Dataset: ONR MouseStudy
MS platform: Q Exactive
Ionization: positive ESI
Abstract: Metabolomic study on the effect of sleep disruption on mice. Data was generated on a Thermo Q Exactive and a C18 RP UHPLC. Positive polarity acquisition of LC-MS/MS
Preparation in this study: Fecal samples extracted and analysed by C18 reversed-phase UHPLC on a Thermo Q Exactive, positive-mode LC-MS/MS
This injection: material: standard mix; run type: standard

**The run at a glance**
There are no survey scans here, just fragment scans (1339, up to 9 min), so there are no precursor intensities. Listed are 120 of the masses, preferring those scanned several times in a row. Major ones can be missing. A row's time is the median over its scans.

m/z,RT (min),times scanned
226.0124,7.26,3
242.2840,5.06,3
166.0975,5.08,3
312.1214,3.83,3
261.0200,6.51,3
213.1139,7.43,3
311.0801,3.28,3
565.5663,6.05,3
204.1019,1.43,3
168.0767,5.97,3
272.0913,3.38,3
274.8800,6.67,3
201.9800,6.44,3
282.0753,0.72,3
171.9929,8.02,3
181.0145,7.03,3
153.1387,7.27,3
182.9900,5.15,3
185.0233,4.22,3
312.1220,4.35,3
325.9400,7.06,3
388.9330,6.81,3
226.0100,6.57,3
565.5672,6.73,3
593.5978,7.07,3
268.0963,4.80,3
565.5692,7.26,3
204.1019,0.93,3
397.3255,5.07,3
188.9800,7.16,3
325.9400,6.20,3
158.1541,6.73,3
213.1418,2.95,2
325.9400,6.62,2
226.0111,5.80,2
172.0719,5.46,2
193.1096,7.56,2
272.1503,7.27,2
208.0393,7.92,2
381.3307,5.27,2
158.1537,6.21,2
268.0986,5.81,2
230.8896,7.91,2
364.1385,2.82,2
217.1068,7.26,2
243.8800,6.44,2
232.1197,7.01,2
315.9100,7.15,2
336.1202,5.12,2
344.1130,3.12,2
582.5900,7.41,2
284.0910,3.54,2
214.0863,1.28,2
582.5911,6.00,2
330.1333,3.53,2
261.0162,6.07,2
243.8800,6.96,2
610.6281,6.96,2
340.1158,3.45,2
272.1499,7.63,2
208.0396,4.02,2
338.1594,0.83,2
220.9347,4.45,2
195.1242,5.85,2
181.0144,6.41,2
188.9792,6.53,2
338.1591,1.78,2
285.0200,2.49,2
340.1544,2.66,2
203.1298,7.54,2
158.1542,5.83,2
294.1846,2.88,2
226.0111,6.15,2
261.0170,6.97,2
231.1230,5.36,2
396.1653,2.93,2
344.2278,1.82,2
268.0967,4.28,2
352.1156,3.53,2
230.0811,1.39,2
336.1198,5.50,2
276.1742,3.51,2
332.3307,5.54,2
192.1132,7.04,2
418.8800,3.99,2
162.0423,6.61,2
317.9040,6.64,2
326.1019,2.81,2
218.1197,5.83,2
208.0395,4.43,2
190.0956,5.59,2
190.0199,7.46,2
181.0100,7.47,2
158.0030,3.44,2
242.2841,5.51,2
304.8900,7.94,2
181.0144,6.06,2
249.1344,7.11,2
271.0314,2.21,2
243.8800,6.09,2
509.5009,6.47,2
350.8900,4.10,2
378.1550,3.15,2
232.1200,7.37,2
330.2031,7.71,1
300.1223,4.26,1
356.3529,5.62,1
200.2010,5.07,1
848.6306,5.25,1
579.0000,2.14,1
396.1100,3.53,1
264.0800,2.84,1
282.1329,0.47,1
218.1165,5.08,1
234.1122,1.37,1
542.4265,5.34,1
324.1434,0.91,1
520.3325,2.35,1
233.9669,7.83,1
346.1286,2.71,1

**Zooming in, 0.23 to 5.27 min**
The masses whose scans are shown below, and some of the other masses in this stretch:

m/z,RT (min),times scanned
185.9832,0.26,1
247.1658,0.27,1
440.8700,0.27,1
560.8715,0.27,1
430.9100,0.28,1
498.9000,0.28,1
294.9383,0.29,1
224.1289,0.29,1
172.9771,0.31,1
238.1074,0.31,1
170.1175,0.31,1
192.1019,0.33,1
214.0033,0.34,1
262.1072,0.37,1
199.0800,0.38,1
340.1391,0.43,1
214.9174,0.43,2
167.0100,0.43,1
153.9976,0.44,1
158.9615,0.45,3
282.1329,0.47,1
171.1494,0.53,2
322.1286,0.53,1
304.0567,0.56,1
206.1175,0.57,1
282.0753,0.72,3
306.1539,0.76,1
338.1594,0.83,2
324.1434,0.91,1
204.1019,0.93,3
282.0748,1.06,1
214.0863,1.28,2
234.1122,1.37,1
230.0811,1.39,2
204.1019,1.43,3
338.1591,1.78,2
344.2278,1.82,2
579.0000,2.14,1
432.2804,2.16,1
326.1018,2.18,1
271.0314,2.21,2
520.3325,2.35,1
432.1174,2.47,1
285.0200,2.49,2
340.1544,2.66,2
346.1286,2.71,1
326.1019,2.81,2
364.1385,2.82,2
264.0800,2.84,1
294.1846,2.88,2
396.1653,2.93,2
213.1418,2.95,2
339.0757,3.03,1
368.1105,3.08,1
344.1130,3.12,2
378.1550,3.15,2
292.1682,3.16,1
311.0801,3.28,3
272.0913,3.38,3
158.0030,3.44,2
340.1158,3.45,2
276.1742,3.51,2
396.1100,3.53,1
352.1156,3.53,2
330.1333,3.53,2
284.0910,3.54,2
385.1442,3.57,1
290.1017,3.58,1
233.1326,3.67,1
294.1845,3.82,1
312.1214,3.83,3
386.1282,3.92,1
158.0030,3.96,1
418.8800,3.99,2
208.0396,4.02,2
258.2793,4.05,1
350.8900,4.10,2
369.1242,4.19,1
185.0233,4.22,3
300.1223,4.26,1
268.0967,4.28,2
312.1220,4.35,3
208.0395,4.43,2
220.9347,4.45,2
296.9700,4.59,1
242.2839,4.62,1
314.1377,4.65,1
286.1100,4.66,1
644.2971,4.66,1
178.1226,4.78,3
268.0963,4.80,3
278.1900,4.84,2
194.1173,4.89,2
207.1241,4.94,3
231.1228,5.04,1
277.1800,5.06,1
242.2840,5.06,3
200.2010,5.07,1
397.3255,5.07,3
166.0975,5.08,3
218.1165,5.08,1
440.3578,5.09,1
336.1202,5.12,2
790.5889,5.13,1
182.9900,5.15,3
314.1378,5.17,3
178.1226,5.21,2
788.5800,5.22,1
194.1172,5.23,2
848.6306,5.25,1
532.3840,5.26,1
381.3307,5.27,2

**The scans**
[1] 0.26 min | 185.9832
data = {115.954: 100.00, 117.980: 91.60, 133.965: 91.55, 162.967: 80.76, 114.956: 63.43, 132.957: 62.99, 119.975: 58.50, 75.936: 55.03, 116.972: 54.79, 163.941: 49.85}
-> Reads as inorganic or metal-containing ion.

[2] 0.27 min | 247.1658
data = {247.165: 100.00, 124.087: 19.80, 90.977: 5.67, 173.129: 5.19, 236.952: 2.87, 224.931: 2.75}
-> Best ion formula, uncertain: C11H23N2O4+. This ion alone may not settle the call.

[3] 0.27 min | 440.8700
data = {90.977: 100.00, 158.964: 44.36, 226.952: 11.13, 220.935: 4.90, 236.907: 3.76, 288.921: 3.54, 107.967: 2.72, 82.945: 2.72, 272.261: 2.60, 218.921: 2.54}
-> Reads as inorganic or metal-containing ion.

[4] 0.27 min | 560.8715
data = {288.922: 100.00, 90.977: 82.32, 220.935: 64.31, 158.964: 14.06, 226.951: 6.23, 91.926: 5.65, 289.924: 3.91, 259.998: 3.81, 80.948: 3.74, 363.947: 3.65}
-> Reads as inorganic or metal-containing ion.

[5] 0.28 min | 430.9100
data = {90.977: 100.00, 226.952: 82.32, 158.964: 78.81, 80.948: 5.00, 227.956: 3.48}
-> Reads as salt cluster ion.

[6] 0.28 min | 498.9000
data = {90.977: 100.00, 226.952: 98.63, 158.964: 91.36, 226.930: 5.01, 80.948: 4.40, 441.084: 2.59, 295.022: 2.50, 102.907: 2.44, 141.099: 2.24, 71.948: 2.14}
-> Reads as salt cluster ion.

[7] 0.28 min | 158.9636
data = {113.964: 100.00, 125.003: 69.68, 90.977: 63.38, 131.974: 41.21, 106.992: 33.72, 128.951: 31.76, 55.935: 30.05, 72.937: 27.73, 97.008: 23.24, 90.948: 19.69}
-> Reads as salt cluster ion.

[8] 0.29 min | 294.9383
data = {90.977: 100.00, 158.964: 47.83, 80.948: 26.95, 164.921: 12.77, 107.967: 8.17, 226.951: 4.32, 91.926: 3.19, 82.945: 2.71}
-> Reads as salt cluster ion.

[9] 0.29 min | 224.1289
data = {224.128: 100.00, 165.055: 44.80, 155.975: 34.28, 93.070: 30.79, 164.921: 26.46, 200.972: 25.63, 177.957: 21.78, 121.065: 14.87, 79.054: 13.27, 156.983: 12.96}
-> The ion is C12H18NO3+. This scan alone may not settle the call.

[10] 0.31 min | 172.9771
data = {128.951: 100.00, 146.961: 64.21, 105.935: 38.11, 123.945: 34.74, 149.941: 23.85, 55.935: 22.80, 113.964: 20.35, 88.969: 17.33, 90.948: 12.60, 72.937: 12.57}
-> Reads as inorganic or metal-containing ion.

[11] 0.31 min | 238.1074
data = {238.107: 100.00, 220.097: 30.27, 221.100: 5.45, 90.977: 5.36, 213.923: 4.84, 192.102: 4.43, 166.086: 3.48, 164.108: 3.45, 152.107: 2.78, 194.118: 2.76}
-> Ion C12H16NO4+, likely [M+H]+ of C12H15NO4; structure open.
Assigned peaks: m/z 152.107 C9H14NO+ loss of C3H2O3; m/z 164.108 C10H14NO+ loss of C2H2O3; m/z 166.086 C9H12NO2+ loss of C3H4O2; m/z 192.102 C11H14NO2+ loss of CH2O2; m/z 194.118 C11H16NO2+ loss of CO2; m/z 220.097 C12H14NO3+ loss of H2O; m/z 238.107 precursor

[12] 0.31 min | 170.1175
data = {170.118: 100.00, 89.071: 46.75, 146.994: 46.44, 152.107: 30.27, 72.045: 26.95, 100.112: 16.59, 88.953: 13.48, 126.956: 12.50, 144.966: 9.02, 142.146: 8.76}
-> Best ion formula, uncertain: C9H16NO2+.

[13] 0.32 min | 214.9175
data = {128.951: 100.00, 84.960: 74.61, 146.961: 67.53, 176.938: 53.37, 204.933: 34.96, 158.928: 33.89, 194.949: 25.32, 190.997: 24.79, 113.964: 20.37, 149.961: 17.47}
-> Reads as inorganic or metal-containing ion.

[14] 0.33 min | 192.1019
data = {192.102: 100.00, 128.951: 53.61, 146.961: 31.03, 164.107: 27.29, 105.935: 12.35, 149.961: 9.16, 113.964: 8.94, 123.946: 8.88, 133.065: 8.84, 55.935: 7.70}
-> The ion is C11H14NO2+. This ion alone may not settle the call.

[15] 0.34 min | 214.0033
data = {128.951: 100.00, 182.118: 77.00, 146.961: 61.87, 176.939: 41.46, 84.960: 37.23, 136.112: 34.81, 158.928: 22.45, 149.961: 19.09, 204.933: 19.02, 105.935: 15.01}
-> Reads as inorganic or metal-containing ion.

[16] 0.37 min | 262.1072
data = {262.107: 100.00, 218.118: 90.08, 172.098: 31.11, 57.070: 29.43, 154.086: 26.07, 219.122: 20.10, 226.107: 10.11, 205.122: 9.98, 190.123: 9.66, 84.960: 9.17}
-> Ion C14H16NO4+, likely [M+H]+ of C14H15NO4; structure open.
Assigned peaks: m/z 57.070 C4H9+; m/z 154.086 C8H12NO2+; m/z 190.123 C12H16NO+ loss of C2O3; m/z 218.118 C13H16NO2+ loss of CO2; m/z 262.107 precursor
Possible structures for C14H15NO4 [M+H]+ (probability): 0.49 C=C1CCn2c1cc1c(c2=O)COC(=O)C1(O)CC; 0.06 CCC1(C)C(=O)OCc2c1cc1n(c2=O)CCC1=O; 0.45 something else

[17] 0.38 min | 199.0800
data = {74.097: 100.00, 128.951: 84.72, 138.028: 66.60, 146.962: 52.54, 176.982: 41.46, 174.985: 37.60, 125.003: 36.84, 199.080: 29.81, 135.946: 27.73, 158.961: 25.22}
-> Best ion formula, uncertain: C5H12N4NaO3+. Much of the strong signal is not assigned to this ion.

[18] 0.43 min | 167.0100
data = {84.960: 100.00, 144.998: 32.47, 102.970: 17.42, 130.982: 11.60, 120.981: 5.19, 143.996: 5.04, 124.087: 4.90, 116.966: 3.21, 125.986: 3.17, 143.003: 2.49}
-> Reads as inorganic or metal-containing ion.

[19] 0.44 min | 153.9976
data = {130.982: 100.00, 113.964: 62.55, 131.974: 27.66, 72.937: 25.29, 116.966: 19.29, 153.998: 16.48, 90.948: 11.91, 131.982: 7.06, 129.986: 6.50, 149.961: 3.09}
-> Reads as inorganic or metal-containing ion.

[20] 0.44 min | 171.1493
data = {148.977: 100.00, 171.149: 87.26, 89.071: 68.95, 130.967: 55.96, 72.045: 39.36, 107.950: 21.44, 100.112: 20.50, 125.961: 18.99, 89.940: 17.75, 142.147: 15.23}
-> Best ion formula, uncertain: C9H19N2O+. Much of the strong signal is not assigned to this ion.

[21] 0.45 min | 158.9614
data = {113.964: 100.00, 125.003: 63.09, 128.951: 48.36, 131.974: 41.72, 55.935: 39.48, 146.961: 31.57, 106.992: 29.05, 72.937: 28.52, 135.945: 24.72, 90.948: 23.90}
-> Reads as salt cluster ion.

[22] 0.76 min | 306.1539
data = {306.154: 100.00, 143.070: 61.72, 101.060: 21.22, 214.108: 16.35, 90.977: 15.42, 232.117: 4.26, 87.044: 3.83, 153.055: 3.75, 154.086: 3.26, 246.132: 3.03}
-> Candidate ion formulas, none certain: C13H24NO7+, score 0.71. If C13H24NO7+: assigned ions: 246.132 C11H20NO5+, 232.117 C10H18NO5+, 214.108 C10H16NO4+, 154.086 C8H12NO2+, 153.055 C8H9O3+, 143.070 C7H11O3+, 101.060 C5H9O2+, 87.044 C4H7O2+. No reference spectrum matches.

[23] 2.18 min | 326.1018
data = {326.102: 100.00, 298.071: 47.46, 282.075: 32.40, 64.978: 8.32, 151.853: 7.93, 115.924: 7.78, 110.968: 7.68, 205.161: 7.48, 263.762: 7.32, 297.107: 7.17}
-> Best ion formula, uncertain: C18H16NO5+. This scan alone may not settle the call.
Assigned peaks: m/z 282.075 C16H12NO4+ loss of C2H4O; m/z 298.071 C16H12NO5+ loss of C2H4; m/z 326.102 precursor

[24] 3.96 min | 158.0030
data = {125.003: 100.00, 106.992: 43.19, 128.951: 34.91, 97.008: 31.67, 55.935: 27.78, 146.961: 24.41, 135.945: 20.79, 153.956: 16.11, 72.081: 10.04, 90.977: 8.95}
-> No formula scored well. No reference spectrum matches.

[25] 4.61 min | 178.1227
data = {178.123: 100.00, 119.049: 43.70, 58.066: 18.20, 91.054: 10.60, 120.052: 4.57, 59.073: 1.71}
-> The ion is C11H16NO+. Likely class: Benzene and substituted derivatives.
Assigned peaks: m/z 58.066 C3H8N+; m/z 91.054 C7H7+ loss of C4H9NO; m/z 119.049 C8H7O+ loss of C3H9N; m/z 178.123 precursor
Possible structures for C11H16NO [M]+ (probability): 0.34 (3-formylphenyl)methyl-trimethylazanium, C[N+](C)(C)Cc1cccc(C=O)c1; 0.27 (2-formylphenyl)methyl-trimethylazanium, C[N+](C)(C)Cc1ccccc1C=O; 0.16 trimethyl(phenacyl)azanium, C[N+](C)(C)CC(=O)c1ccccc1; 0.04 (4-formylphenyl)methyl-trimethylazanium, C[N+](C)(C)Cc1ccc(C=O)cc1; 0.19 something else

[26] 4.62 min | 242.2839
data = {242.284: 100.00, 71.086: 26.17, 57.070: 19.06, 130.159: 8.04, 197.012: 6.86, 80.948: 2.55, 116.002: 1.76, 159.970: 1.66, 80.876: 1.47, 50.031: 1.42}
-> The ion is C16H36N+. Likely class: Organonitrogen compounds.
Assigned peaks: m/z 57.070 C4H9+; m/z 71.086 C5H11+; m/z 130.159 C8H20N+; m/z 242.284 precursor

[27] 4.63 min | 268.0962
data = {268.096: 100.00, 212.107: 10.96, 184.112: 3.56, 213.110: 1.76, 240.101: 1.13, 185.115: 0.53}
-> The ion is C16H14NO3+. Likely class: Coumarins and derivatives.
Assigned peaks: m/z 184.112 C13H14N+ loss of C3O3; m/z 212.107 C14H14NO+ loss of C2O2; m/z 240.101 C15H14NO2+ loss of CO; m/z 268.096 precursor

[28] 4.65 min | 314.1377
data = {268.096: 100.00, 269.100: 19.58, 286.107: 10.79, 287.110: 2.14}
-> Coumarin 314, CCOC(=O)c1cc2cc3c4c(c2oc1=O)CCCN4CCC3; C18H19NO4, [M+H]+. No standard was run. Likely class: Coumarins and derivatives.
Assigned peaks: m/z 268.096 C16H14NO3+ loss of C2H6O; m/z 286.107 C16H16NO4+ loss of C2H4
Possible structures for C18H19NO4 [M+H]+ (probability): 0.93 Coumarin 314, CCOC(=O)c1cc2cc3c4c(c2oc1=O)CCCN4CCC3; 0.07 something else

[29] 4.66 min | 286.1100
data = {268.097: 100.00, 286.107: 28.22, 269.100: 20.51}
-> [M+H]+ of C16H15NO4, probably Coumarin 343, O=C(O)c1cc2cc3c4c(c2oc1=O)CCCN4CCC3. Likely class: Coumarins and derivatives.
Assigned peaks: m/z 268.097 C16H14NO3+ loss of H2O; m/z 286.107 precursor
Possible structures for C16H15NO4 [M+H]+ (probability): 0.82 Coumarin 343, O=C(O)c1cc2cc3c4c(c2oc1=O)CCCN4CCC3; 0.18 something else

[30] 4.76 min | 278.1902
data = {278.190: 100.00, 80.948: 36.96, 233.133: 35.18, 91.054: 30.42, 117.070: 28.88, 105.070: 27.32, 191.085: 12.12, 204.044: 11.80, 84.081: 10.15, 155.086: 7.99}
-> The ion is C20H24N+. Likely class: Dibenzocycloheptenes.
Assigned peaks: m/z 84.081 C5H10N+; m/z 91.054 C7H7+; m/z 105.070 C8H9+; m/z 117.070 C9H9+; m/z 155.086 C12H11+; m/z 191.085 C15H11+ loss of C5H13N; m/z 233.133 C18H17+ loss of C2H7N; m/z 278.190 precursor

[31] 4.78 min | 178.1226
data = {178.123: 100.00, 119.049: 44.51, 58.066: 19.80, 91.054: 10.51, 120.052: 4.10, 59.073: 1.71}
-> The ion is C11H16NO+. Likely class: Benzene and substituted derivatives.
Assigned peaks: m/z 58.066 C3H8N+; m/z 91.054 C7H7+ loss of C4H9NO; m/z 119.049 C8H7O+ loss of C3H9N; m/z 178.123 precursor
Possible structures for C11H16NO [M]+ (probability): 0.34 (3-formylphenyl)methyl-trimethylazanium, C[N+](C)(C)Cc1cccc(C=O)c1; 0.27 (2-formylphenyl)methyl-trimethylazanium, C[N+](C)(C)Cc1ccccc1C=O; 0.16 trimethyl(phenacyl)azanium, C[N+](C)(C)CC(=O)c1ccccc1; 0.04 (4-formylphenyl)methyl-trimethylazanium, C[N+](C)(C)Cc1ccc(C=O)cc1; 0.19 something else

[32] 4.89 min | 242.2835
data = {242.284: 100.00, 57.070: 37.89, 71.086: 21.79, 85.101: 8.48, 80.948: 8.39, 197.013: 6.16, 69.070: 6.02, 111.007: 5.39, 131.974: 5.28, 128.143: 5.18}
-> The ion is C16H36N+. Likely class: Organonitrogen compounds.
Assigned peaks: m/z 57.070 C4H9+; m/z 69.070 C5H9+; m/z 71.086 C5H11+; m/z 85.101 C6H13+; m/z 128.143 C8H18N+; m/z 242.284 precursor

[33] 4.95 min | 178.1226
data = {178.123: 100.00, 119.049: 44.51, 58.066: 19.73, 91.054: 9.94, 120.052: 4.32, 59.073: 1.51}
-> The ion is C11H16NO+. Likely class: Benzene and substituted derivatives.
Assigned peaks: m/z 58.066 C3H8N+; m/z 91.054 C7H7+ loss of C4H9NO; m/z 119.049 C8H7O+ loss of C3H9N; m/z 178.123 precursor
Possible structures for C11H16NO [M]+ (probability): 0.34 (3-formylphenyl)methyl-trimethylazanium, C[N+](C)(C)Cc1cccc(C=O)c1; 0.27 (2-formylphenyl)methyl-trimethylazanium, C[N+](C)(C)Cc1ccccc1C=O; 0.16 trimethyl(phenacyl)azanium, C[N+](C)(C)CC(=O)c1ccccc1; 0.04 (4-formylphenyl)methyl-trimethylazanium, C[N+](C)(C)Cc1ccc(C=O)cc1; 0.19 something else

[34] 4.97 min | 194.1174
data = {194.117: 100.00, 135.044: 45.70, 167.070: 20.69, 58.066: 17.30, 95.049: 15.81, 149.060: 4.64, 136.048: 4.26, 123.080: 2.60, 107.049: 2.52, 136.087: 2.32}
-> The ion is C11H16NO2+.
Assigned peaks: m/z 58.066 C3H8N+; m/z 95.049 C6H7O+ loss of C5H9NO; m/z 107.049 C7H7O+ loss of C4H9NO; m/z 123.080 C8H11O+ loss of C3H5NO; m/z 135.044 C8H7O2+ loss of C3H9N; m/z 149.060 C9H9O2+ loss of C2H7N; m/z 194.117 precursor

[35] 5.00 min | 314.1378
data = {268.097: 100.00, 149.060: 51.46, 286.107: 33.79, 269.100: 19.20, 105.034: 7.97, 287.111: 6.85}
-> The ion is C18H20NO4+. Likely class: Coumarins and derivatives.
Assigned peaks: m/z 105.034 C7H5O+; m/z 149.060 C9H9O2+; m/z 268.097 C16H14NO3+ loss of C2H6O; m/z 286.107 C16H16NO4+ loss of C2H4

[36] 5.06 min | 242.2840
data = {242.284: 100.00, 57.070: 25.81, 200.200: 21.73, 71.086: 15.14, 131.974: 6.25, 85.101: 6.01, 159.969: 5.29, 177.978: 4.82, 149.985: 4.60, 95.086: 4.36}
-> The ion is C16H36N+. Likely class: Organonitrogen compounds.
Assigned peaks: m/z 57.070 C4H9+; m/z 71.086 C5H11+; m/z 85.101 C6H13+; m/z 242.284 precursor

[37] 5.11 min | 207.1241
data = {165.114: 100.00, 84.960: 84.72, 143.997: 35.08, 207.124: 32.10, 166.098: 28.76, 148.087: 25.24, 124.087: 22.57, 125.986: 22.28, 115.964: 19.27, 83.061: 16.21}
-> The ion is C10H15N4O+.
Assigned peaks: m/z 83.061 C4H7N2+; m/z 124.087 C6H10N3+ loss of C4H5NO; m/z 148.087 C8H10N3+ loss of C2H5NO; m/z 165.114 C8H13N4+ loss of C2H2O; m/z 166.098 C8H12N3O+ loss of C2H3N; m/z 207.124 precursor

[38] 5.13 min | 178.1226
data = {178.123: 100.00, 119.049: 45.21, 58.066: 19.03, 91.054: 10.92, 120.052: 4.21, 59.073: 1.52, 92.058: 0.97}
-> The ion is C11H16NO+. Likely class: Benzene and substituted derivatives.
Assigned peaks: m/z 58.066 C3H8N+; m/z 91.054 C7H7+ loss of C4H9NO; m/z 119.049 C8H7O+ loss of C3H9N; m/z 178.123 precursor
Possible structures for C11H16NO [M]+ (probability): 0.34 (3-formylphenyl)methyl-trimethylazanium, C[N+](C)(C)Cc1cccc(C=O)c1; 0.27 (2-formylphenyl)methyl-trimethylazanium, C[N+](C)(C)Cc1ccccc1C=O; 0.16 trimethyl(phenacyl)azanium, C[N+](C)(C)CC(=O)c1ccccc1; 0.04 (4-formylphenyl)methyl-trimethylazanium, C[N+](C)(C)Cc1ccc(C=O)cc1; 0.19 something else

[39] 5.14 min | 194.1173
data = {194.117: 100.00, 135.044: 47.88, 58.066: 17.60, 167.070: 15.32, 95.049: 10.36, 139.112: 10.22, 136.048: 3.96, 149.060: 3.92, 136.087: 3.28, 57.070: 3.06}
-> The ion is C11H16NO2+.
Assigned peaks: m/z 57.070 C4H9+; m/z 58.066 C3H8N+; m/z 95.049 C6H7O+ loss of C5H9NO; m/z 135.044 C8H7O2+ loss of C3H9N; m/z 139.112 C9H15O+ loss of C2HNO; m/z 149.060 C9H9O2+ loss of C2H7N; m/z 194.117 precursor

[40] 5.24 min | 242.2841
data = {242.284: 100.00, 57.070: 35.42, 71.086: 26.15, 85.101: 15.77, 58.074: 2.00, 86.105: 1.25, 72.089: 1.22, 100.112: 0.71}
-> The ion is C16H36N+. Likely class: Organonitrogen compounds.
Assigned peaks: m/z 57.070 C4H9+; m/z 71.086 C5H11+; m/z 85.101 C6H13+; m/z 242.284 precursor

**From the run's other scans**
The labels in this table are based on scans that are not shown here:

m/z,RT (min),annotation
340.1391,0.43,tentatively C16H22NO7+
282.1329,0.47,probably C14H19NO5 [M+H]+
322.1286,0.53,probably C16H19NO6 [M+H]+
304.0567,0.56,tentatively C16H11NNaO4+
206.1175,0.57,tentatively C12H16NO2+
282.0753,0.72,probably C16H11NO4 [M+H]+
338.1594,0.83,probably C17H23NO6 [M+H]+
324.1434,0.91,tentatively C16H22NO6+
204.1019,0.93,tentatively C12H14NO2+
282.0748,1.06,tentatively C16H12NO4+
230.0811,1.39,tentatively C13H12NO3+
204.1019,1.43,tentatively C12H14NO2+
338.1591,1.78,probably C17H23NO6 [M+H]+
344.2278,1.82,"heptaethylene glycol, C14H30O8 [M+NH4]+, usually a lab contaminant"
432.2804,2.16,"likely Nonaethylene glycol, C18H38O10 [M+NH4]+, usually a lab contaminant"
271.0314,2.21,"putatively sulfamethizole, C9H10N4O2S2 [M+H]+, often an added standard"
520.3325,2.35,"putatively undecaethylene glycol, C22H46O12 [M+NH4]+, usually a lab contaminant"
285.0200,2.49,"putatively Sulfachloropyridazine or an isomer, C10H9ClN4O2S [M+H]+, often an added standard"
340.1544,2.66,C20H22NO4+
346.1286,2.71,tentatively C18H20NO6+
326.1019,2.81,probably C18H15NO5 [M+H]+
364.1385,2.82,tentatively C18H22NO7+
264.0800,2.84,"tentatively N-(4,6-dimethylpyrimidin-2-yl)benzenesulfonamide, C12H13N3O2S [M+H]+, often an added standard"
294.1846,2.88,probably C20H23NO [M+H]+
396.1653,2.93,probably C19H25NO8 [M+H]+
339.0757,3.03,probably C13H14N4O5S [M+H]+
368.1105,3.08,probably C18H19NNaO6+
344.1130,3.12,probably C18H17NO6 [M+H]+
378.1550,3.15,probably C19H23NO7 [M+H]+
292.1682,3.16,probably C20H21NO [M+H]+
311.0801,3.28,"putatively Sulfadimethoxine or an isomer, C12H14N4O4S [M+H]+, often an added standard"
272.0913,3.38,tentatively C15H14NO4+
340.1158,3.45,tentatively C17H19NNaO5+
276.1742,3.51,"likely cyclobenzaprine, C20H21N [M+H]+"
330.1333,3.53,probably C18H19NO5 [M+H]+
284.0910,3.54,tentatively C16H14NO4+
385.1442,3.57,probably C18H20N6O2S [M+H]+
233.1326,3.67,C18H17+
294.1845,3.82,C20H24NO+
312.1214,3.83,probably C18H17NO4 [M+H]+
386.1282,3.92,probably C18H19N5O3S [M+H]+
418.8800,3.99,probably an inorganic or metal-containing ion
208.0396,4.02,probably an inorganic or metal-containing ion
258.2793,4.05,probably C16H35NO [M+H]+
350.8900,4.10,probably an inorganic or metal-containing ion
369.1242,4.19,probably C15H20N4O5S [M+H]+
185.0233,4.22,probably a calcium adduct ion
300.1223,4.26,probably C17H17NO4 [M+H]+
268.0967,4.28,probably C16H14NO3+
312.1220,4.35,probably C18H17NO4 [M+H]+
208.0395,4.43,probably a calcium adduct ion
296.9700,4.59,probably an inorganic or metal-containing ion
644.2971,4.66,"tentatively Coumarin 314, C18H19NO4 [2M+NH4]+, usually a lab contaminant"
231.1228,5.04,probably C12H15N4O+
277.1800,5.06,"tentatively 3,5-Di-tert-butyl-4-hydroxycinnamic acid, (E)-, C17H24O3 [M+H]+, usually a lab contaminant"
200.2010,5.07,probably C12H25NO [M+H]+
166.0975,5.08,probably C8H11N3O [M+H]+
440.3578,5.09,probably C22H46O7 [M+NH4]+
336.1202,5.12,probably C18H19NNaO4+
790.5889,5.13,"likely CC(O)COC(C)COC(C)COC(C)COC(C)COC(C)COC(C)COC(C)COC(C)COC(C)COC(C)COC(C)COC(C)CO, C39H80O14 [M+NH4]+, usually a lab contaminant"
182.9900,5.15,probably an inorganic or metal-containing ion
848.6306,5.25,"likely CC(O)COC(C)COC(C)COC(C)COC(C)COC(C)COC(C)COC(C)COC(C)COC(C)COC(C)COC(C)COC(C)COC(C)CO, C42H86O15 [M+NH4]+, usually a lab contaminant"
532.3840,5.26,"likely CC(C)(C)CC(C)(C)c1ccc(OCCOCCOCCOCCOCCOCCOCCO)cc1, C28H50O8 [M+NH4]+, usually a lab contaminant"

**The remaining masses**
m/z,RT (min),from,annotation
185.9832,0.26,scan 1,probably an inorganic or metal-containing ion
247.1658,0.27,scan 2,tentatively C11H23N2O4+
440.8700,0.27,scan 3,probably an inorganic or metal-containing ion
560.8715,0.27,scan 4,probably an inorganic or metal-containing ion
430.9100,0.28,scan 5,probably a salt cluster ion
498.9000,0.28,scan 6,probably a salt cluster ion
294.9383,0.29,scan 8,probably a salt cluster ion
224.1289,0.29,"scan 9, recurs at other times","probably C12H18NO3+ (perhaps background, or a peak's tail)"
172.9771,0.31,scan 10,probably an inorganic or metal-containing ion
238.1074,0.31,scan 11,probably C12H15NO4 [M+H]+
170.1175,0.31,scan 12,tentatively C9H16NO2+
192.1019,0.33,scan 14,probably C11H14NO2+
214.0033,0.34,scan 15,probably an inorganic or metal-containing ion
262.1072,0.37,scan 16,probably C14H15NO4 [M+H]+
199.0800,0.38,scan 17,tentatively C5H12N4NaO3+ (the spectrum may be mixed)
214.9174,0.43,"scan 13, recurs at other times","probably an inorganic or metal-containing ion (perhaps background, or a peak's tail)"
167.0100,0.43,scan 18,probably an inorganic or metal-containing ion
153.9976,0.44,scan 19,probably an inorganic or metal-containing ion
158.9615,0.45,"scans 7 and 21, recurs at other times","probably a salt cluster ion (perhaps background, or a peak's tail)"
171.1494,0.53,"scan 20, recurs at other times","tentatively C9H19N2O+ (the spectrum may be mixed) (perhaps background, or a peak's tail)"
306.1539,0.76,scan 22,unlabelled
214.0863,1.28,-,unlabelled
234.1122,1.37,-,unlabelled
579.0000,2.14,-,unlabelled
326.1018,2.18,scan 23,tentatively C18H16NO5+
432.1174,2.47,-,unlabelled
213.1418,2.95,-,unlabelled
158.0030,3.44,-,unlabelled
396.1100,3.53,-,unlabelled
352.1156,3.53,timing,probably [M+Na]+ of the molecule that gives 330.1333 (C18H19NO5)
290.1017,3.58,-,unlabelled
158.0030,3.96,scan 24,unlabelled
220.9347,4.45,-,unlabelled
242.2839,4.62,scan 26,C16H36N+
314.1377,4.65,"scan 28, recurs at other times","Coumarin 314, C18H19NO4 [M+H]+, usually a lab contaminant (perhaps background, or a peak's tail)"
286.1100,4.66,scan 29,"likely Coumarin 343, C16H15NO4 [M+H]+, usually a lab contaminant"
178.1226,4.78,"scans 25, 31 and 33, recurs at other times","C11H16NO+ (perhaps background, or a peak's tail)"
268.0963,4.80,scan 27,C16H14NO3+
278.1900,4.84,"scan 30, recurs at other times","C20H24N+ (perhaps background, or a peak's tail)"
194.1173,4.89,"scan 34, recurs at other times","C11H16NO2+ (perhaps background, or a peak's tail)"
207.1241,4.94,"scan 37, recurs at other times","C10H15N4O+ (perhaps background, or a peak's tail)"
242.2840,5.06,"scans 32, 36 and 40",C16H36N+
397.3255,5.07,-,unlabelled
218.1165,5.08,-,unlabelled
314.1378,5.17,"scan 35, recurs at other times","C18H20NO4+ (perhaps background, or a peak's tail)"
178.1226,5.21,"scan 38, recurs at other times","C11H16NO+ (perhaps background, or a peak's tail)"
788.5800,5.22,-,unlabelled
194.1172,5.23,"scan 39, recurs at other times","C11H16NO2+ (perhaps background, or a peak's tail)"
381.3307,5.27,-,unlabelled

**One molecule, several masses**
- At 3.53 min, 2 masses probably come from one molecule, C18H19NO5: 330.1333 [M+H]+ and 352.1156 [M+Na]+.